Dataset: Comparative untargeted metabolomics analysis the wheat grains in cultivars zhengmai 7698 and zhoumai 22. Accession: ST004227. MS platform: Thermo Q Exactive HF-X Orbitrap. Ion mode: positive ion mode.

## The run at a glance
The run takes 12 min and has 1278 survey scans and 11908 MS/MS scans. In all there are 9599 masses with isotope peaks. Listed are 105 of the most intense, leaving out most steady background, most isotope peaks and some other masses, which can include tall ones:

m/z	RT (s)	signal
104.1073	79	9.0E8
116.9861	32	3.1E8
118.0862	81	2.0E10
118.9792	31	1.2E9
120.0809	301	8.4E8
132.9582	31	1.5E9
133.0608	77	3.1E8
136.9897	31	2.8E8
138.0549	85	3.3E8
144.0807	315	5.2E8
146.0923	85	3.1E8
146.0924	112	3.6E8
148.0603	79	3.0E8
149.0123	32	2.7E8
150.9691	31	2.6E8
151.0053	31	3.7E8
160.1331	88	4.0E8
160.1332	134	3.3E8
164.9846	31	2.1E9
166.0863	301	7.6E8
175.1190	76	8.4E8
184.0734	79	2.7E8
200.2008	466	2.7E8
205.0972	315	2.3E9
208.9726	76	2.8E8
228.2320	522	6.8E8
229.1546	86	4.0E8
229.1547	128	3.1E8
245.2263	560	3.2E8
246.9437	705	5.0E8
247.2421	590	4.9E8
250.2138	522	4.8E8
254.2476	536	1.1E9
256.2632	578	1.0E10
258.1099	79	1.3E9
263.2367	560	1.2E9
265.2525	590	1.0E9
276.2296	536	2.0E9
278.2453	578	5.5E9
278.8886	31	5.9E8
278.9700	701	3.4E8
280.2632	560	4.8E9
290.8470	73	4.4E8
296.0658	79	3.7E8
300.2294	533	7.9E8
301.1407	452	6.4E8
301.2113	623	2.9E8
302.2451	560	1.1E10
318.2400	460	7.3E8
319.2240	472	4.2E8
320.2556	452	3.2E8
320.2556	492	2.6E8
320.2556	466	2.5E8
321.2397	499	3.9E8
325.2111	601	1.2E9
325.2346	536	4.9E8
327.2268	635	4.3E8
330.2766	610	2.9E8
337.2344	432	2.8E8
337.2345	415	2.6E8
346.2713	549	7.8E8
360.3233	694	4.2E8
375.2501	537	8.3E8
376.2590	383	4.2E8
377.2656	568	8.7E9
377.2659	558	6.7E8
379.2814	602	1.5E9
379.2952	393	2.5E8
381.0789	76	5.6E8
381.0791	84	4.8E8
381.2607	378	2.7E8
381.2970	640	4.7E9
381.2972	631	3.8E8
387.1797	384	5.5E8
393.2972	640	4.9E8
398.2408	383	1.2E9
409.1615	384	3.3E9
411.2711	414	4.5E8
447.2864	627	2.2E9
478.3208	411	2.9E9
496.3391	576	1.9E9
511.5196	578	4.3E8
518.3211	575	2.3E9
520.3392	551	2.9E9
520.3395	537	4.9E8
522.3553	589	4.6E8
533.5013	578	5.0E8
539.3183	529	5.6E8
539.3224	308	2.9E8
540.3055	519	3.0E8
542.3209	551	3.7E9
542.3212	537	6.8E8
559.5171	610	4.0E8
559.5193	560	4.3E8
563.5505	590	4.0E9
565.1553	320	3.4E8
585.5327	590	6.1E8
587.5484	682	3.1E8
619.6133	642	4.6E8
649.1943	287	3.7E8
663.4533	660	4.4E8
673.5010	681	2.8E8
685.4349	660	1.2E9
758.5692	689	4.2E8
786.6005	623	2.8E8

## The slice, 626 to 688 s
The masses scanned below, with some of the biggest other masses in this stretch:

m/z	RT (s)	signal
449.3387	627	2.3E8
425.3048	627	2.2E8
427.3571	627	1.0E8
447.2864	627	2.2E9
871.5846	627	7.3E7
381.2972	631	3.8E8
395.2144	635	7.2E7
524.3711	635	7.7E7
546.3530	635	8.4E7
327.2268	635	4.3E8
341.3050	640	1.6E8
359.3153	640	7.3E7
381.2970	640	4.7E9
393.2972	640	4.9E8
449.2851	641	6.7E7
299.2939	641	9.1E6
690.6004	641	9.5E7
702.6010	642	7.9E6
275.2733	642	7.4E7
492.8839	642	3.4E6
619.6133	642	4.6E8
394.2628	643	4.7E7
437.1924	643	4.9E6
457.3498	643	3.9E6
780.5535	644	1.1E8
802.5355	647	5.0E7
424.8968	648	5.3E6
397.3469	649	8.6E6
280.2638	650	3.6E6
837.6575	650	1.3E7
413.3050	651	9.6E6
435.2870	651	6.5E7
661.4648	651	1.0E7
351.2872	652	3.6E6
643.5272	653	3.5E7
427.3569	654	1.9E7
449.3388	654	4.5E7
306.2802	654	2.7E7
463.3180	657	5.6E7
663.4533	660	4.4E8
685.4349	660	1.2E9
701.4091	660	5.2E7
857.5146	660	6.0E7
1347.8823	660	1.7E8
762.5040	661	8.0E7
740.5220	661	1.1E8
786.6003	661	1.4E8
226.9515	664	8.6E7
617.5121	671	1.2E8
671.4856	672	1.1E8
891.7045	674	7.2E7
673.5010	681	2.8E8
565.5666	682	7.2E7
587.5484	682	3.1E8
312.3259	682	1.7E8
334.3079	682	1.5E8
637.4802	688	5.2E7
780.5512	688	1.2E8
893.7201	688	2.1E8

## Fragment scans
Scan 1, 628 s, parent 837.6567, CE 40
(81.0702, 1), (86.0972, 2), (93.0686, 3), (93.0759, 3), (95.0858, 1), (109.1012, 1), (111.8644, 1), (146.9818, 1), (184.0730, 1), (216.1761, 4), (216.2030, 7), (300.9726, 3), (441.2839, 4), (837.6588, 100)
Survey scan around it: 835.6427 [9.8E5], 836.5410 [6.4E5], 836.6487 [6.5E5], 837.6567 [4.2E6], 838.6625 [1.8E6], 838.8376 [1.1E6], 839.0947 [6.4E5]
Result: Fragments with one fitting formula: 109.1012 C8H13+, 95.0858 C7H11+, 86.0972 C5H12N+, 81.0702 C6H9+.

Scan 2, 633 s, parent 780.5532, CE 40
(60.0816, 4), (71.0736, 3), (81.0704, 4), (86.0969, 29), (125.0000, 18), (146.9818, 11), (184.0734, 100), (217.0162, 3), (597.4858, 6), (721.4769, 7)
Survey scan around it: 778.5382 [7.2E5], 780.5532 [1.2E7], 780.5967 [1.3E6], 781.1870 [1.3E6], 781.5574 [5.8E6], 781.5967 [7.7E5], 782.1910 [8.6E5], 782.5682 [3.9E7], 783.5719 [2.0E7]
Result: Best ion formula, uncertain: C42H80NNaO8P+. Another ion of the same compound would help confirm this.
Annotated peaks:
  146.9818: C2H5NaO4P+
  86.0969: C5H12N+

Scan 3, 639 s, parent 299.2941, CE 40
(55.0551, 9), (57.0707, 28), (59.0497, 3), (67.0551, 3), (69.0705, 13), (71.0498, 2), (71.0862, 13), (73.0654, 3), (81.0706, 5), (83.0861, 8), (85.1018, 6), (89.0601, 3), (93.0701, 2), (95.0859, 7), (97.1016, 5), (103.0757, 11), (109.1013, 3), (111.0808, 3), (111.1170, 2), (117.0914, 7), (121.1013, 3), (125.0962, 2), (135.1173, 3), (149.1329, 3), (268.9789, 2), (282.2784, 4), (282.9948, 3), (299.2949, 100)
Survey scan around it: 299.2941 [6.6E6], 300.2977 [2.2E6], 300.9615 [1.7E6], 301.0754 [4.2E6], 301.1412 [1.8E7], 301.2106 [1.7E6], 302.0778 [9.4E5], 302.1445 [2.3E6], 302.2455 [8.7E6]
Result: Likely formula C19H38O2 ([M+H]+, ion C19H39O2+).
Annotated peaks:
  299.2949: precursor
  149.1329: C11H17+
  135.1173: C10H15+
  125.0962: C8H13O+
  121.1013: C9H13+
  117.0914: C6H13O2+
  111.1170: C8H15+
  111.0808: C7H11O+
  109.1013: C8H13+
  103.0757: C5H11O2+
  97.1016: C7H13+
  95.0859: C7H11+
  93.0701: C7H9+
  85.1018: C6H13+
  83.0861: C6H11+
  81.0706: C6H9+
  73.0654: C4H9O+
  71.0862: C5H11+
  71.0498: C4H7O+
  69.0705: C5H9+
  67.0551: C5H7+
  59.0497: C3H7O+
  57.0707: C4H9+
  55.0551: C4H7+

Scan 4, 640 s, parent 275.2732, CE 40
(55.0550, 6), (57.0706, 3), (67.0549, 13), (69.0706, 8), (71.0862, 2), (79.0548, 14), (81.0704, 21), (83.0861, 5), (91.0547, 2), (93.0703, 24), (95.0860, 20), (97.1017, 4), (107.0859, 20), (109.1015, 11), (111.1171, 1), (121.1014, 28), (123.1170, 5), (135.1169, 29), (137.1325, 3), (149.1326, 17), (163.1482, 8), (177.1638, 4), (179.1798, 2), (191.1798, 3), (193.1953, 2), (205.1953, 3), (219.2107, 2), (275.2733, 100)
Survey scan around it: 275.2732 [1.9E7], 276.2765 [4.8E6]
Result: Ion formula C20H35+; adduct and structure open.
Annotated peaks:
  275.2733: precursor
  219.2107: C16H27+ (loss of C4H8)
  205.1953: C15H25+ (loss of C5H10)
  193.1953: C14H25+ (loss of C6H10)
  191.1798: C14H23+ (loss of C6H12)
  179.1798: C13H23+ (loss of C7H12)
  177.1638: C13H21+ (loss of C7H14)
  163.1482: C12H19+
  149.1326: C11H17+
  137.1325: C10H17+
  135.1169: C10H15+
  123.1170: C9H15+
  121.1014: C9H13+
  111.1171: C8H15+
  109.1015: C8H13+
  107.0859: C8H11+
  97.1017: C7H13+
  95.0860: C7H11+
  93.0703: C7H9+
  91.0547: C7H7+
  83.0861: C6H11+
  81.0704: C6H9+
  79.0548: C6H7+
  71.0862: C5H11+
  69.0706: C5H9+
  67.0549: C5H7+
  57.0706: C4H9+
  55.0550: C4H7+

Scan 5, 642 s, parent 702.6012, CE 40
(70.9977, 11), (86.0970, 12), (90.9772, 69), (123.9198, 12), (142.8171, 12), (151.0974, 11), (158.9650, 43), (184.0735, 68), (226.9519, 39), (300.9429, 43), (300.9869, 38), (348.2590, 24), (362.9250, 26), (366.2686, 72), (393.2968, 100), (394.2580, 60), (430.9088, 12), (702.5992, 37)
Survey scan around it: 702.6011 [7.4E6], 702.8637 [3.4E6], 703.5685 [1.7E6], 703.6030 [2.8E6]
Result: Fragments with one fitting formula: 151.0974 C6H15O4+, 86.0970 C5H12N+.

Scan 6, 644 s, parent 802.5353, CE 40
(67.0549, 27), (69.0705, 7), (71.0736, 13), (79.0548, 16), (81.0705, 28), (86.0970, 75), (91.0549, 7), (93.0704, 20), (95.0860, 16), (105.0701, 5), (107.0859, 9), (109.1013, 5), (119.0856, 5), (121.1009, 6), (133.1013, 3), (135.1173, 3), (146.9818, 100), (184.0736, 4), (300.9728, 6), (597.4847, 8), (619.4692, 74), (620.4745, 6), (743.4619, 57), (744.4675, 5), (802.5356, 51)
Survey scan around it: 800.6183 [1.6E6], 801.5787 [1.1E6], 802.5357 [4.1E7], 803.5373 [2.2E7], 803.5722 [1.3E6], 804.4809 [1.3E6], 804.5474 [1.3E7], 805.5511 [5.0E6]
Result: Ion formula C44H78NNaO8P+; adduct and structure open. Likely class: Glycerophospholipids.
Annotated peaks:
  802.5356: precursor
  743.4619: C41H69NaO8P+ (loss of C3H9N)
  619.4692: C32H69NaO7P+
  146.9818: C2H5NaO4P+
  121.1009: C9H13+
  119.0856: C9H11+
  109.1013: C8H13+
  107.0859: C8H11+
  105.0701: C8H9+
  95.0860: C7H11+
  93.0704: C7H9+
  91.0549: C7H7+
  86.0970: C5H12N+
  81.0705: C6H9+
  79.0548: C6H7+
  69.0705: C5H9+
  67.0549: C5H7+

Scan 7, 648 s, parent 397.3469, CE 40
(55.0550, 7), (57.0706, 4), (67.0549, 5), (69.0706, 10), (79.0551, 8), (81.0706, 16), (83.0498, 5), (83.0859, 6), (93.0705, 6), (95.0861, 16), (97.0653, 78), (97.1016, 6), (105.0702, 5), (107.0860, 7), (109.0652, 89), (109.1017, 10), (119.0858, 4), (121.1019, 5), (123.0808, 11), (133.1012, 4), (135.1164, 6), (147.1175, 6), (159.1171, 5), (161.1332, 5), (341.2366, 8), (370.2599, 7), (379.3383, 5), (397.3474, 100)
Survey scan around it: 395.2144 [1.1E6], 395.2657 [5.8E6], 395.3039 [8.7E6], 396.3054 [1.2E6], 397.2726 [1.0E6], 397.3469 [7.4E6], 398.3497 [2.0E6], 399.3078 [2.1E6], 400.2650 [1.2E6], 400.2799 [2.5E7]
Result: Likely formula C28H44O ([M+H]+, ion C28H45O+). Likely class: Steroids and steroid derivatives.
Annotated peaks:
  397.3474: precursor
  379.3383: C28H43+ (loss of H2O)
  161.1332: C12H17+
  159.1171: C12H15+
  147.1175: C11H15+
  135.1164: C10H15+
  133.1012: C10H13+
  123.0808: C8H11O+
  121.1019: C9H13+
  119.0858: C9H11+
  109.1017: C8H13+
  109.0652: C7H9O+
  107.0860: C8H11+
  105.0702: C8H9+
  97.1016: C7H13+
  97.0653: C6H9O+
  95.0861: C7H11+
  93.0705: C7H9+
  83.0859: C6H11+
  83.0498: C5H7O+
  81.0706: C6H9+
  79.0551: C6H7+
  69.0706: C5H9+
  67.0549: C5H7+
  57.0706: C4H9+
  55.0550: C4H7+

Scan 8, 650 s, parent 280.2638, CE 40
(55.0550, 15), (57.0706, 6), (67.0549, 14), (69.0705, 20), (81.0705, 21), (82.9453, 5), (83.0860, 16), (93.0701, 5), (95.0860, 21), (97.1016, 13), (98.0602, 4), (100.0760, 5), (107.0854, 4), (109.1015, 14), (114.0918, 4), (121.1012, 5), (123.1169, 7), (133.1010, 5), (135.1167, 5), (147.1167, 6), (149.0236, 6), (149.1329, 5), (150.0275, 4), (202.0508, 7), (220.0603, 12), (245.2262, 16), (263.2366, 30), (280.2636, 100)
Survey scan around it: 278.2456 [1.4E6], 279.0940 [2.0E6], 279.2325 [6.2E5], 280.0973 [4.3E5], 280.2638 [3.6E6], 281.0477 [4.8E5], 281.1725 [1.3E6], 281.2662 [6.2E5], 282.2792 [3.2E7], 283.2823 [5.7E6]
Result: Ion formula C18H34NO+; adduct and structure open.
Annotated peaks:
  280.2636: precursor
  245.2262: C18H29+ (loss of H2O + NH3)
  149.1329: C11H17+
  147.1167: C11H15+
  135.1167: C10H15+
  133.1010: C10H13+
  123.1169: C9H15+
  121.1012: C9H13+
  114.0918: C6H12NO+
  109.1015: C8H13+
  107.0854: C8H11+
  100.0760: C5H10NO+
  98.0602: C5H8NO+
  97.1016: C7H13+
  95.0860: C7H11+
  93.0701: C7H9+
  83.0860: C6H11+
  81.0705: C6H9+
  69.0705: C5H9+
  67.0549: C5H7+
  57.0706: C4H9+
  55.0550: C4H7+

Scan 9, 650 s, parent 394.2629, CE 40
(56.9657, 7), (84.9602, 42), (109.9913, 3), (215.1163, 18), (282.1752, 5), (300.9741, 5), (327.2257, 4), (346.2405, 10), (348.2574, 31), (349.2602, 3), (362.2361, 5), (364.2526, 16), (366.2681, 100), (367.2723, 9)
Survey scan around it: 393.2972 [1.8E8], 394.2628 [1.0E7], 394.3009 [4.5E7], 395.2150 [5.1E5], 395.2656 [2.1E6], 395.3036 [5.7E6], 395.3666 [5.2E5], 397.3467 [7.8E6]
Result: Mass differences fit CO to 366.2681, CH2O2 to 348.2574. The spectrum may be mixed.

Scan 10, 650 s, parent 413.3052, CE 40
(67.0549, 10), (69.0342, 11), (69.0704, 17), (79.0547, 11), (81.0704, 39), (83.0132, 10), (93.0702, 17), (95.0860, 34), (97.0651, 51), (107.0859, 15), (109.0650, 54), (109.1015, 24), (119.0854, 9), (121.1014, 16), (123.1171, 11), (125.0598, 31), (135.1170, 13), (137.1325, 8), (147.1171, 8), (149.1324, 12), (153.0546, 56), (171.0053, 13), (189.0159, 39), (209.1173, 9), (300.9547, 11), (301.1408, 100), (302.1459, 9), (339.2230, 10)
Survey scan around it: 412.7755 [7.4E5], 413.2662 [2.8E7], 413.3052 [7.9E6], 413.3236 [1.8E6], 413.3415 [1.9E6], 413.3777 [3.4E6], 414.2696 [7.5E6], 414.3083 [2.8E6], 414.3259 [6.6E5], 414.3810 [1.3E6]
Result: Likely formula C27H40O3 ([M+H]+, ion C27H41O3+). The spectrum may be mixed.
Possible structures for C27H40O3 [M+H]+ (probability):
  Testosterone cypionate, CC12CCC(=O)C=C1CCC1C2CCC2(C)C(OC(=O)CCC3CCCC3)CCC12 8%
  CC(=CCCC(C)C1CCC2C3CCC4=CC(=O)CCC4(C)C3CCC12C)C(=O)O 4%
  other 88%
Annotated peaks:
  209.1173: C12H17O3+
  153.0546: C8H9O3+
  149.1324: C11H17+
  147.1171: C11H15+
  137.1325: C10H17+
  135.1170: C10H15+
  125.0598: C7H9O2+
  123.1171: C9H15+
  121.1014: C9H13+
  119.0854: C9H11+
  109.1015: C8H13+
  109.0650: C7H9O+
  107.0859: C8H11+
  97.0651: C6H9O+
  95.0860: C7H11+
  93.0702: C7H9+
  83.0132: C4H3O2+
  81.0704: C6H9+
  79.0547: C6H7+
  69.0704: C5H9+
  69.0342: C4H5O+
  67.0549: C5H7+

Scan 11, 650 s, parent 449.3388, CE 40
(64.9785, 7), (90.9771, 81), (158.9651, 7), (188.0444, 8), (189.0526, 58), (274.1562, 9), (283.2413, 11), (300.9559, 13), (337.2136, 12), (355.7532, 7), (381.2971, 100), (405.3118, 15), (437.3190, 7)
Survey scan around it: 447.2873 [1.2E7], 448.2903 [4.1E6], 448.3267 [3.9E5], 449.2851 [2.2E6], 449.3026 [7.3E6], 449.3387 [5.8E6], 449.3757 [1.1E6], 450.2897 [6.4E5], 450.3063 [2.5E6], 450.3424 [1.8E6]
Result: Ion formula C29H46NaO2+; adduct and structure open. Another ion of the same compound would help confirm this. The spectrum may be mixed.

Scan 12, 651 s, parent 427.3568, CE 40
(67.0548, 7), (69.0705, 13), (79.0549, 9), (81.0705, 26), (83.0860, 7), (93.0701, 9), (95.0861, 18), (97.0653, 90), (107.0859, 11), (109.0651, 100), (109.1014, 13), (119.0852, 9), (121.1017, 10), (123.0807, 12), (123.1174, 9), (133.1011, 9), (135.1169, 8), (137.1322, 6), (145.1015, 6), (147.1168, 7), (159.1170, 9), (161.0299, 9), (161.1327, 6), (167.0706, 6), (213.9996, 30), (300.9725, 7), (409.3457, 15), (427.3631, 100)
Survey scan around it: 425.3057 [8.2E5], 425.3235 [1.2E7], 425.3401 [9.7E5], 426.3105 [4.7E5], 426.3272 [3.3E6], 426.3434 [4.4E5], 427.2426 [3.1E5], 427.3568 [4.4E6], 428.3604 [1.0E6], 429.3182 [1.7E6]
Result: Fragments with one fitting formula: 161.1327 C12H17+, 159.1170 C12H15+, 147.1168 C11H15+, 145.1015 C11H13+, 135.1169 C10H15+, 133.1011 C10H13+, 123.1174 C9H15+, 123.0807 C8H11O+, 121.1017 C9H13+, 109.1014 C8H13+, 109.0651 C7H9O+, 107.0859 C8H11+, 97.0653 C6H9O+, 95.0861 C7H11+, 93.0701 C7H9+, 83.0860 C6H11+, 81.0705 C6H9+, 79.0549 C6H7+, 69.0705 C5H9+, 67.0548 C5H7+.

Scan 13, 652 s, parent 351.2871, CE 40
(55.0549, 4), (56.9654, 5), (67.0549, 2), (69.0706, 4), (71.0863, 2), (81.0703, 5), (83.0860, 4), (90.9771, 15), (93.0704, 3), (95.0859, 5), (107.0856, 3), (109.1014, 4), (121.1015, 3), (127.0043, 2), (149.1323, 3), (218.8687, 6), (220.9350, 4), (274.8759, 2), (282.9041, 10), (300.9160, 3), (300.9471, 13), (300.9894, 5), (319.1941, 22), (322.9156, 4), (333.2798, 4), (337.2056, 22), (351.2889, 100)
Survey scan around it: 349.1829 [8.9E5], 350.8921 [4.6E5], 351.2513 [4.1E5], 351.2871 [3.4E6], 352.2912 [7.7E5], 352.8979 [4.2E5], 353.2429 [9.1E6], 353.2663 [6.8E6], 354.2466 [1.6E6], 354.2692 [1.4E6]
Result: Fragments with one fitting formula: 149.1323 C11H17+, 121.1015 C9H13+, 109.1014 C8H13+, 107.0856 C8H11+, 95.0859 C7H11+, 93.0704 C7H9+, 83.0860 C6H11+, 81.0703 C6H9+, 71.0863 C5H11+, 69.0706 C5H9+, 67.0549 C5H7+, 55.0549 C4H7+.

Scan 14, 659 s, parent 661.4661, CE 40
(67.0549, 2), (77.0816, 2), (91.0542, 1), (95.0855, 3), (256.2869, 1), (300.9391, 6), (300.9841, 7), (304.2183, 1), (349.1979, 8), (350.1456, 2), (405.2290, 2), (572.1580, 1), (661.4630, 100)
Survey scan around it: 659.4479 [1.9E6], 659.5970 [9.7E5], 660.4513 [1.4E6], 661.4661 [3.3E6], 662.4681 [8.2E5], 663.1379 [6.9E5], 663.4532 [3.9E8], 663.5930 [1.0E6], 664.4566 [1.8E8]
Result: Fragments with one fitting formula: 95.0855 C7H11+, 91.0542 C7H7+, 67.0549 C5H7+.

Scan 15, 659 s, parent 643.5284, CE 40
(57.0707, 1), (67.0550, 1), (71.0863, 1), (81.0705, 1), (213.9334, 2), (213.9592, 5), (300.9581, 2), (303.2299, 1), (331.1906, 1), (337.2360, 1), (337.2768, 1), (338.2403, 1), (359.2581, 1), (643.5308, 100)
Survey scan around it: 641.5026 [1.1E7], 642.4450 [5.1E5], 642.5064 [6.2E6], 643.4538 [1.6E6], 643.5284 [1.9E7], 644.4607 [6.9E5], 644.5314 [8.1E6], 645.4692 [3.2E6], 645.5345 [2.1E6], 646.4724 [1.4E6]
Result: Ion formula C39H72NaO5+; adduct and structure open. A better scan would help confirm this.

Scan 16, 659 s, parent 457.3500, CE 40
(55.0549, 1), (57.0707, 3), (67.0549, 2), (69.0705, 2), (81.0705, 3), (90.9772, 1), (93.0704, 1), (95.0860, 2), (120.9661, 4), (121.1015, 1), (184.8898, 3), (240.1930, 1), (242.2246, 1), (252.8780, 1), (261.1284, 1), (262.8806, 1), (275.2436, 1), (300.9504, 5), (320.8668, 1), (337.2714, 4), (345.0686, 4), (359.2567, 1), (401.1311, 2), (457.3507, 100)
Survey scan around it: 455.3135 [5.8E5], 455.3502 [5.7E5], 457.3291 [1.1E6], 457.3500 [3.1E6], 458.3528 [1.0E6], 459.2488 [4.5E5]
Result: Fragments with one fitting formula: 121.1015 C9H13+, 95.0860 C7H11+, 93.0704 C7H9+, 81.0705 C6H9+, 69.0705 C5H9+, 67.0549 C5H7+, 55.0549 C4H7+.

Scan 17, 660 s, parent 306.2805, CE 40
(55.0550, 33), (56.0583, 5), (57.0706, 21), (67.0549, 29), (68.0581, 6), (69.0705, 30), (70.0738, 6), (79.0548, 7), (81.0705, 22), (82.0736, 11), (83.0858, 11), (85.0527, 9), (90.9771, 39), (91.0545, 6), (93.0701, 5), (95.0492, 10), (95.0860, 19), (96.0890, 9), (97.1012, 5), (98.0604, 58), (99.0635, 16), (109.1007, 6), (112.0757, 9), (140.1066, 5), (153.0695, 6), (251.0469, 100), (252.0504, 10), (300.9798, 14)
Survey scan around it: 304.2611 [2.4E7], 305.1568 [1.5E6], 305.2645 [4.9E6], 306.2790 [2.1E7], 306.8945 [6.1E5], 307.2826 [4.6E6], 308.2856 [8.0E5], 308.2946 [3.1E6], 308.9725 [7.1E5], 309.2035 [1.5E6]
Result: Fragments with one fitting formula: 112.0757 C6H10NO+, 98.0604 C5H8NO+, 95.0860 C7H11+, 95.0492 C6H7O+, 91.0545 C7H7+, 83.0858 C6H11+, 81.0705 C6H9+, 79.0548 C6H7+, 69.0705 C5H9+, 67.0549 C5H7+, 57.0706 C4H9+, 55.0550 C4H7+.

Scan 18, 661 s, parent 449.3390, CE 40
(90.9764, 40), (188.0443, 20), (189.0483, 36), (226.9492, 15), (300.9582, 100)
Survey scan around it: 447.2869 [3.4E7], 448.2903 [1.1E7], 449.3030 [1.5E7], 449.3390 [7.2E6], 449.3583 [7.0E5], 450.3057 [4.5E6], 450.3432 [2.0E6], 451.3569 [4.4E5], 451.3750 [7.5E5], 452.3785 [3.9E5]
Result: Ion formula C29H46NaO2+; adduct and structure open. Another ion of the same compound would help confirm this. The spectrum may be mixed.

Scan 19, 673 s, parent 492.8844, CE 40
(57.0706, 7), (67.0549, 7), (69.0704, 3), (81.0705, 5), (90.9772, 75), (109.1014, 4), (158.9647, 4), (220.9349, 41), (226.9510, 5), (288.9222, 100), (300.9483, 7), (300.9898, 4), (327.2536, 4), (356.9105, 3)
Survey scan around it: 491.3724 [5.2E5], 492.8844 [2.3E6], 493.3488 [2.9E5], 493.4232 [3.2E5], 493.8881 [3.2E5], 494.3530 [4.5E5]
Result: Reads as inorganic or metal-containing ion.

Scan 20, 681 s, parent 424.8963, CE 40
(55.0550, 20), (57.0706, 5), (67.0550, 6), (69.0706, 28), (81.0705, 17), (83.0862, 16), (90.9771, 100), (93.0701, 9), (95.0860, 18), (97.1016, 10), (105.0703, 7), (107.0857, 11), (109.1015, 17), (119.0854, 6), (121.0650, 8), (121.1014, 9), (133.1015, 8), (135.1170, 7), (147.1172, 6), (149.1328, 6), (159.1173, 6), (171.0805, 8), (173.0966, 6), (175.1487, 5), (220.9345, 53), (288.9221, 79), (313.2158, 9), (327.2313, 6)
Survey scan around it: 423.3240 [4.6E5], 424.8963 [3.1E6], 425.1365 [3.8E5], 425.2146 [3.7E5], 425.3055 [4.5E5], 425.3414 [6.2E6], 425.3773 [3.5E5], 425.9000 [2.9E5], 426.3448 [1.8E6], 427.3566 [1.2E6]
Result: Fragments with one fitting formula: 159.1173 C12H15+, 149.1328 C11H17+, 147.1172 C11H15+, 135.1170 C10H15+, 133.1015 C10H13+, 121.1014 C9H13+, 121.0650 C8H9O+, 119.0854 C9H11+, 109.1015 C8H13+, 107.0857 C8H11+, 105.0703 C8H9+, 97.1016 C7H13+, 95.0860 C7H11+, 93.0701 C7H9+, 83.0862 C6H11+, 81.0705 C6H9+, 69.0706 C5H9+, 67.0550 C5H7+, 57.0706 C4H9+. The spectrum may be mixed.

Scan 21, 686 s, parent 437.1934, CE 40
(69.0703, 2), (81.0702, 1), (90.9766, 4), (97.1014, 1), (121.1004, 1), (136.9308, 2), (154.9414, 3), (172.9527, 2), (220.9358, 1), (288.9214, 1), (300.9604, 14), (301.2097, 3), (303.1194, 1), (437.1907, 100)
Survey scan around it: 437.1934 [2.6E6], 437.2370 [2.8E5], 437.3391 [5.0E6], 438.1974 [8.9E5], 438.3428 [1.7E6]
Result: Fragments with one fitting formula: 97.1014 C7H13+, 81.0702 C6H9+, 69.0703 C5H9+. The spectrum may be mixed.

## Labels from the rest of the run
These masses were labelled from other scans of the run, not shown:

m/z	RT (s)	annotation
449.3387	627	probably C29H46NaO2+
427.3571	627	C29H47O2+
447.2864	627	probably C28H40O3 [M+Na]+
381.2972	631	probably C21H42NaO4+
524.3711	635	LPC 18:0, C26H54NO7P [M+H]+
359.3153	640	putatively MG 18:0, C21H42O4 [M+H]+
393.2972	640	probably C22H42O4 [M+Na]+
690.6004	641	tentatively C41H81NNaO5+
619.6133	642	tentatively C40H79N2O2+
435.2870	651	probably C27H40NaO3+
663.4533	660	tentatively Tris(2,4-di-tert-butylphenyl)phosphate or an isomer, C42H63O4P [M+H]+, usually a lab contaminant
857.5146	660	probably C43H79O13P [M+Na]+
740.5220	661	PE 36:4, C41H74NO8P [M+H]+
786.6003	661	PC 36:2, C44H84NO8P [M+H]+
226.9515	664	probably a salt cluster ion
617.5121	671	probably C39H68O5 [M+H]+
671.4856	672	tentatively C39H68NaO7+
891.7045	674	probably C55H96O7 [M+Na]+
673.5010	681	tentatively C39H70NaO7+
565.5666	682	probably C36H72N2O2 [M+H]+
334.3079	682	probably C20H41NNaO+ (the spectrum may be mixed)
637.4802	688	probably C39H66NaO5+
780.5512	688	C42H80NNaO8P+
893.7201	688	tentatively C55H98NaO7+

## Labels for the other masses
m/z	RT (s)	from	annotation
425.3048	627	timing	probably [M+H]+ of the molecule that gives 447.2864 (C28H40O3)
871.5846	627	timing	probably [2M+Na]+ of the molecule that gives 447.2864 (C28H40O3)
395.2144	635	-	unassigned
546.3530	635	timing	probably [M+Na]+ of the molecule that gives 524.3711 (LPC 18:0)
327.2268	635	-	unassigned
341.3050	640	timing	probably [M+H-H2O]+ of the molecule that gives 359.3153 (putatively MG 18:0)
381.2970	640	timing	probably [M+Na]+ of the molecule that gives 359.3153 (putatively MG 18:0)
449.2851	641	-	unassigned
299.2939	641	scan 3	probably C19H38O2 [M+H]+
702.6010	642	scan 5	unassigned
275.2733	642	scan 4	C20H35+
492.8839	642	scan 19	probably an inorganic or metal-containing ion
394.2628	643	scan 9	unassigned
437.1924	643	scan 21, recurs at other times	unassigned (perhaps background, or a peak's tail)
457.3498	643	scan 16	unassigned
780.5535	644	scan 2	tentatively C42H80NNaO8P+
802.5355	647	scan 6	C44H78NNaO8P+
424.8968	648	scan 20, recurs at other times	unassigned (perhaps background, or a peak's tail)
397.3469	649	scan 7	probably C28H44O [M+H]+
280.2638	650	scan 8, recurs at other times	C18H34NO+ (perhaps background, or a peak's tail)
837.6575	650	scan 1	unassigned
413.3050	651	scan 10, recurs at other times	probably C27H40O3 [M+H]+ (the spectrum may be mixed) (perhaps background, or a peak's tail)
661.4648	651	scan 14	unassigned
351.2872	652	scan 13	unassigned
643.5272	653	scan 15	probably C39H72NaO5+
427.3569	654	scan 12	unassigned
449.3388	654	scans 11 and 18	probably C29H46NaO2+ (the spectrum may be mixed)
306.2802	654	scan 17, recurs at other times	unassigned (perhaps background, or a peak's tail)
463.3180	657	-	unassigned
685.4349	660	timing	probably [M+Na]+ of the molecule that gives 663.4533 (tentatively Tris(2,4-di-tert-butylphenyl)phosphate or an isomer), usually a lab contaminant
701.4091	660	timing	probably [M+K]+ of the molecule that gives 663.4533 (tentatively Tris(2,4-di-tert-butylphenyl)phosphate or an isomer), usually a lab contaminant
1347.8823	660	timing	probably [2M+Na]+ of the molecule that gives 663.4533 (tentatively Tris(2,4-di-tert-butylphenyl)phosphate or an isomer), usually a lab contaminant
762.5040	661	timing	probably [M+Na]+ of the molecule that gives 740.5220 (PE 36:4)
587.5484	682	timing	probably [M+Na]+ of the molecule that gives 565.5666 (C36H72N2O2)
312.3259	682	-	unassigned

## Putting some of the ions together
- At 627 s, 3 masses probably come from one molecule, C28H40O3: 447.2864 [M+Na]+, 425.3048 [M+H]+ and 871.5846 [2M+Na]+.
- At 635 s, 2 masses probably come from one molecule, LPC 18:0 (C26H54NO7P): 524.3711 [M+H]+ and 546.3530 [M+Na]+.
- At 640 s, 3 masses probably come from one molecule, putatively MG 18:0 (C21H42O4): 359.3153 [M+H]+, 381.2970 [M+Na]+ and 341.3050 [M+H-H2O]+.
- At 660 s, 4 masses probably come from one molecule, tentatively Tris(2,4-di-tert-butylphenyl)phosphate or an isomer (C42H63O4P), usually a lab contaminant: 663.4533 [M+H]+, 685.4349 [M+Na]+, 701.4091 [M+K]+ and 1347.8823 [2M+Na]+.
- At 661 s, 2 masses probably come from one molecule, PE 36:4 (C41H74NO8P): 740.5220 [M+H]+ and 762.5040 [M+Na]+.
- At 682 s, 2 masses probably come from one molecule, C36H72N2O2: 565.5666 [M+H]+ and 587.5484 [M+Na]+.